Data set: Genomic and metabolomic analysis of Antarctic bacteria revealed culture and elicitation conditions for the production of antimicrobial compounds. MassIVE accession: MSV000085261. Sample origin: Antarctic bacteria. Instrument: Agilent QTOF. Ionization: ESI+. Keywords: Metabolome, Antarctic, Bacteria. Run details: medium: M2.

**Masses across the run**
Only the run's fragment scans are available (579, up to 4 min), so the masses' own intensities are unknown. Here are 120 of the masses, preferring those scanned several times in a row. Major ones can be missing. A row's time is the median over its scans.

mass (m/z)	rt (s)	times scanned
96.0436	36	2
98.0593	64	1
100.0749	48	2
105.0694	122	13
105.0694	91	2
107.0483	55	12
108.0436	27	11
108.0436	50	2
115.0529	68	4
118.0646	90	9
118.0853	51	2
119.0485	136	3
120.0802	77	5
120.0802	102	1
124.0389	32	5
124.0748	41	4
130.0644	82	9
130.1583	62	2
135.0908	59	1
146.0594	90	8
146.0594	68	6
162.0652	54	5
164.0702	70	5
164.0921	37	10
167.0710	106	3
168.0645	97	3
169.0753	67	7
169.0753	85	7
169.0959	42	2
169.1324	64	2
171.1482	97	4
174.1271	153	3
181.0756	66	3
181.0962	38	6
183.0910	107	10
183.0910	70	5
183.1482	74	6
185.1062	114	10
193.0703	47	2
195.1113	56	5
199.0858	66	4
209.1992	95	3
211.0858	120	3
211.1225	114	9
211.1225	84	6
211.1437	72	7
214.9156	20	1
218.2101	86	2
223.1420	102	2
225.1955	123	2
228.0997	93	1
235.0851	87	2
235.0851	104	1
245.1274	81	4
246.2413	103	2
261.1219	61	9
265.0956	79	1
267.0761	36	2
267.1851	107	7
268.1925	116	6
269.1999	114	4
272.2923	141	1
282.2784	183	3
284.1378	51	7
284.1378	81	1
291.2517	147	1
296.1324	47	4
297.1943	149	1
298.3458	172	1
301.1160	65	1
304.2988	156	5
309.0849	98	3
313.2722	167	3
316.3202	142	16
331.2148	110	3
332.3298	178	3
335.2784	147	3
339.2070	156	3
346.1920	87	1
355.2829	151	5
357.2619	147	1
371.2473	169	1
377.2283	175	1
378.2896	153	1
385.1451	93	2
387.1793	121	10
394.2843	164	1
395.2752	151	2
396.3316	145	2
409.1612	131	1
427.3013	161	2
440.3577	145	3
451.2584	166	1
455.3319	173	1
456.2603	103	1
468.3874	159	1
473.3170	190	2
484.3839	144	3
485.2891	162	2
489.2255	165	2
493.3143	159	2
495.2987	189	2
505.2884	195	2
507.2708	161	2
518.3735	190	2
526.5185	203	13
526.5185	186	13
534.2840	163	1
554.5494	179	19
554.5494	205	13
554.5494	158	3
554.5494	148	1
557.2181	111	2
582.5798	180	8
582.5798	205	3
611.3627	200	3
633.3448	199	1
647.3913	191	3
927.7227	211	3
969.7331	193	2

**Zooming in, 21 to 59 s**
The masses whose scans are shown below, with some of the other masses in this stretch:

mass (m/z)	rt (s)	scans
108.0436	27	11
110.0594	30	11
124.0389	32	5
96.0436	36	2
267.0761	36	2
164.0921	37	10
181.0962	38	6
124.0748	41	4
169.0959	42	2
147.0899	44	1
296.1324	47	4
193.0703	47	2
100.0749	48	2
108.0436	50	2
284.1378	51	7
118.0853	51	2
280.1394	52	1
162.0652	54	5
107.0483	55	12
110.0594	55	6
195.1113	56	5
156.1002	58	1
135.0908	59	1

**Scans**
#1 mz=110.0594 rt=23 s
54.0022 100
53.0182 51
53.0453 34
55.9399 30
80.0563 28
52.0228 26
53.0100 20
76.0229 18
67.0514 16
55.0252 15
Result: Composition C6H8NO+; not identified further. A better scan would help confirm this. Much of the strong signal is not assigned to this ion.

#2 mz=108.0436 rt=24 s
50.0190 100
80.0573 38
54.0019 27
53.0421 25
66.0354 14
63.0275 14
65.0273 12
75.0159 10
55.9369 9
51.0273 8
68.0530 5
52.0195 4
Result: Composition C6H6NO+; not identified further. A better scan would help confirm this. Much of the strong signal is not assigned to this ion.

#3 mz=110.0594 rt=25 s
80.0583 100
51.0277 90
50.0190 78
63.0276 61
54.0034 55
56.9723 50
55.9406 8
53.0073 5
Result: Composition C6H8NO+; not identified further. Much of the strong signal is not assigned to this ion.

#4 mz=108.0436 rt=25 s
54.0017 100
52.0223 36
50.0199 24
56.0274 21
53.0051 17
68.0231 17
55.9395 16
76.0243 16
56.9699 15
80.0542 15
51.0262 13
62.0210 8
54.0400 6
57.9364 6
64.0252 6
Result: Composition C6H6NO+; not identified further. A better scan would help confirm this. Much of the strong signal is not assigned to this ion.

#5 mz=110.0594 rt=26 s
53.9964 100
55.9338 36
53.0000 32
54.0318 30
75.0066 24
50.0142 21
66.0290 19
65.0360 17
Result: Best ion formula, uncertain: C6H8NO+. Much of the strong signal is not assigned to this ion.

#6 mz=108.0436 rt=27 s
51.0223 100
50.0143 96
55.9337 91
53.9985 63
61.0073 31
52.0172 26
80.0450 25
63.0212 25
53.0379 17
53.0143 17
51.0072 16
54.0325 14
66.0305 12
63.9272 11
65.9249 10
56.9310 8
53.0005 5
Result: Likely formula C6H5NO ([M+H]+, ion C6H6NO+). (p = 0.89).
Peak assignments:
51.0223 = C4H3+
53.0005 = C3HO+
53.0379 = C4H5+
53.9985 = C2NO+
54.0325 = C3H4N+
63.0212 = C5H3+

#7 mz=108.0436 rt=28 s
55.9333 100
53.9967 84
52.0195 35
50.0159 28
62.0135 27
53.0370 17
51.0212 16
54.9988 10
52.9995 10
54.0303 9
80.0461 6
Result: Likely formula C6H5NO ([M+H]+, ion C6H6NO+). (p = 0.83).
Peak assignments:
51.0212 = C4H3+
52.0195 = C3H2N+
53.0370 = C4H5+
53.9967 = C2NO+
Candidates for C6H5NO [M+H]+, with the chance of each:
0.18 Pyridine-3-carbaldehyde, O=Cc1cccnc1
0.82 not listed

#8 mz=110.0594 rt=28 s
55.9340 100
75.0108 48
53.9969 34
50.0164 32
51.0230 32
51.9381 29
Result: Likely formula C6H7NO ([M+H]+, ion C6H8NO+).

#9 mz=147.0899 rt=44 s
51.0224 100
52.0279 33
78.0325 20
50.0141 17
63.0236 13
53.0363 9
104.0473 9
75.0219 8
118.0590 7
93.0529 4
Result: Tentatively Dimethylbenzimidazole, Cc1cc2nc[nH]c2cc1C (C9H10N2, [M+H]+). (p = 0.51).
Peak assignments:
51.0224 = C4H3+
63.0236 = C5H3+
78.0325 = C5H4N+
Candidates for C9H10N2 [M+H]+, with the chance of each:
0.51 Dimethylbenzimidazole, Cc1cc2nc[nH]c2cc1C
0.06 1,3-Dimethylpyrrolo[1,2-a]pyrazine, Cc1cn2cccc2c(C)n1
0.05 3,4-Dimethylpyrrolo[1,2-a]pyrazine, Cc1ncc2cccn2c1C
0.38 not listed

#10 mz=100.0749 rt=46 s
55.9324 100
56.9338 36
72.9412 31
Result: Best ion formula, uncertain: C5H10NO+. Much of the strong signal is not assigned to this ion.

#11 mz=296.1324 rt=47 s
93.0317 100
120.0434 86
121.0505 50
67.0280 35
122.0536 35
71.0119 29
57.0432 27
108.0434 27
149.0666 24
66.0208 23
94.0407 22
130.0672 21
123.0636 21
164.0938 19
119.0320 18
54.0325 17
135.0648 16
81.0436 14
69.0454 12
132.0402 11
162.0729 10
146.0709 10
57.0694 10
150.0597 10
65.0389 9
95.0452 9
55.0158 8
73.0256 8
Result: Tentatively N6,N6-Dimethyladenosine, CN(C)c1ncnc2c1ncn2C1OC(CO)C(O)C1O (C12H17N5O4, [M+H]+). (p = 0.61).
Peak assignments:
54.0325 = C3H4N+
57.0432 = C2H5N2+
57.0694 = C4H9+
65.0389 = C5H5+
67.0280 = C3H3N2+
69.0454 = C3H5N2+
71.0119 = C3H3O2+
81.0436 = C4H5N2+
94.0407 = C4H4N3+
108.0434 = C6H6NO+
120.0434 = C7H6NO+
132.0402 = C3H6N3O3+
146.0709 = C8H8N3+
Candidates for C12H17N5O4 [M+H]+, with the chance of each:
0.61 N6,N6-Dimethyladenosine, CN(C)c1ncnc2c1ncn2C1OC(CO)C(O)C1O
0.39 not listed

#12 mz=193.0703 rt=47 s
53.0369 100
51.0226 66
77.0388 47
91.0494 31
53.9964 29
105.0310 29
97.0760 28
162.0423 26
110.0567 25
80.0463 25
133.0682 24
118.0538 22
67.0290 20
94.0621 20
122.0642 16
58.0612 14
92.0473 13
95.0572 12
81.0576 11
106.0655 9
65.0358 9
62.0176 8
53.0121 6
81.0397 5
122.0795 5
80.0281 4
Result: By mass alone: 97.0760 C5H9N2+, 77.0388 C6H5+, 67.0290 C3H3N2+, 53.0121 C2HN2+. Tentative formulas, best first: C8H9N4O2+ 0.27; C7H13O6+ 0.13.

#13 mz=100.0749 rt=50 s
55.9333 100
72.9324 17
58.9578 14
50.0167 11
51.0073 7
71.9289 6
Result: Best ion formula, uncertain: C5H10NO+. Much of the strong signal is not assigned to this ion.

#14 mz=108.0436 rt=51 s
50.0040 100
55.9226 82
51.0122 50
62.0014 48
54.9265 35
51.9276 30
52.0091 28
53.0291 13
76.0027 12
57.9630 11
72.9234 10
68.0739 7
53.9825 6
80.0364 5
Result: Best ion formula, uncertain: C6H6NO+. A better scan would help confirm this. Much of the strong signal is not assigned to this ion.

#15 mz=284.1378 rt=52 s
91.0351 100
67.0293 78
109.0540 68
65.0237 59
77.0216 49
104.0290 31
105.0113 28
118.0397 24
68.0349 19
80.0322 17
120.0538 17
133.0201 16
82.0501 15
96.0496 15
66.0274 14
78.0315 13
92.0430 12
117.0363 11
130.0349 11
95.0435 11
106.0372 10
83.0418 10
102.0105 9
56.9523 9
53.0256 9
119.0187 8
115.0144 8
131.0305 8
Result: Composition C16H18N3O2+; not identified further. A better scan would help confirm this. Much of the strong signal is not assigned to this ion.

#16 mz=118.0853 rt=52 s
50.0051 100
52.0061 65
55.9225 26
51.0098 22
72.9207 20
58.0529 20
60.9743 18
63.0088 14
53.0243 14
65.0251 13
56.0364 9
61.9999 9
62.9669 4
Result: Best ion formula, uncertain: C5H12NO2+. Much of the strong signal is not assigned to this ion.

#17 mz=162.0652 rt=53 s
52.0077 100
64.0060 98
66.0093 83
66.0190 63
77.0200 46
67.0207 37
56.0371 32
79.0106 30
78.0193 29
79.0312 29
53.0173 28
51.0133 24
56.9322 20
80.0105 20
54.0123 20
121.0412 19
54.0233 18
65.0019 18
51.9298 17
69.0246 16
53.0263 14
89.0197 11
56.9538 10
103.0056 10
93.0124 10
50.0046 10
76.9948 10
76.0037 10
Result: Composition C8H8N3O+; not identified further. A better scan would help confirm this. Much of the strong signal is not assigned to this ion.

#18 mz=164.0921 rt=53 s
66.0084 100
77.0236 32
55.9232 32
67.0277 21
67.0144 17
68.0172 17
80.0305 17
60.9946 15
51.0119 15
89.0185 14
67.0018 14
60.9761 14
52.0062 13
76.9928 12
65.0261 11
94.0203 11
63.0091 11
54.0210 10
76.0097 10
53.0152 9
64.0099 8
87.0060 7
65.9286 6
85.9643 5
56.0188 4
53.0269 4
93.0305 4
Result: Composition C7H10N5+; not identified further. A better scan would help confirm this. Much of the strong signal is not assigned to this ion.

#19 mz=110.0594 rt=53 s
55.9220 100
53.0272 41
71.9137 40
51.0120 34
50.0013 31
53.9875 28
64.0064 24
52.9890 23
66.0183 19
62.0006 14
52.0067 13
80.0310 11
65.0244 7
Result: Likely formula C6H7NO ([M+H]+, ion C6H8NO+). Much of the strong signal is not assigned to this ion.

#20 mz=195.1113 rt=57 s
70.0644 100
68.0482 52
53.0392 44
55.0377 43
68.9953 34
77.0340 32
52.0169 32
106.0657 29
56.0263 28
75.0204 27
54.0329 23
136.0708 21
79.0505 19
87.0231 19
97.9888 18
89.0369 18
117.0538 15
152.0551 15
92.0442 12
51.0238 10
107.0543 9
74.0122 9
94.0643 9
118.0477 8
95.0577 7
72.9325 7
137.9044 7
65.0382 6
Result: [M+H]+ of C10H14N2O2; a weak lead is O=C1C2CCCN2C(=O)C2CCCN12 or something close to it. A better scan would help confirm this. (p = 0.57).
Peak assignments:
51.0238 = C4H3+
52.0169 = C3H2N+
53.0392 = C4H5+
54.0329 = C3H4N+
65.0382 = C5H5+
68.0482 = C4H6N+
68.9953 = C3HO2+
70.0644 = C4H8N+
89.0369 = C7H5+
94.0643 = C6H8N+
106.0657 = C7H8N+

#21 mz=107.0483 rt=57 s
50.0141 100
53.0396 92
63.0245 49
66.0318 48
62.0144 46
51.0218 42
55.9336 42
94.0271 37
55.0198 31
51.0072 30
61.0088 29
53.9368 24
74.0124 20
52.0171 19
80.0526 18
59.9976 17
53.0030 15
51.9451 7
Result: Composition C7H7O+; not identified further. A better scan would help confirm this. Much of the strong signal is not assigned to this ion.

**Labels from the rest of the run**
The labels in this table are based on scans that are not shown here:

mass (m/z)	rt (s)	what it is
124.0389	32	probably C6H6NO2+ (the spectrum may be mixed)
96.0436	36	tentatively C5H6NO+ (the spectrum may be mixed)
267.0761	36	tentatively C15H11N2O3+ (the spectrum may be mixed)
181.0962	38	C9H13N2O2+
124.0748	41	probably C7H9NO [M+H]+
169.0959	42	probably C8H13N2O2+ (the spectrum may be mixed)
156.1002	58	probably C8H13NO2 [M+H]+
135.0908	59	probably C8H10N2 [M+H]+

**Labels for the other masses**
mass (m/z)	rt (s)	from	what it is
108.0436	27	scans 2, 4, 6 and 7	probably C6H5NO [M+H]+
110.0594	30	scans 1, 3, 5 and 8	probably C6H7NO [M+H]+
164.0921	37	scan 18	probably C7H10N5+ (the spectrum may be mixed)
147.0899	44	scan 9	tentatively Dimethylbenzimidazole, C9H10N2 [M+H]+
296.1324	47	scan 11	tentatively N6,N6-Dimethyladenosine, C12H17N5O4 [M+H]+
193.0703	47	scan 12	unlabelled
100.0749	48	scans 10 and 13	tentatively C5H10NO+ (the spectrum may be mixed)
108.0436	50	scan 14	tentatively C6H6NO+ (the spectrum may be mixed)
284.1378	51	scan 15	probably C16H18N3O2+ (the spectrum may be mixed)
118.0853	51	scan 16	tentatively C5H12NO2+ (the spectrum may be mixed)
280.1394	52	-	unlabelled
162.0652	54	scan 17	probably C8H8N3O+ (the spectrum may be mixed)
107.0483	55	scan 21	probably C7H7O+ (the spectrum may be mixed)
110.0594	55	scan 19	probably C6H7NO [M+H]+ (the spectrum may be mixed)
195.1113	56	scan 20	tentatively O=C1C2CCCN2C(=O)C2CCCN12 or an isomer, C10H14N2O2 [M+H]+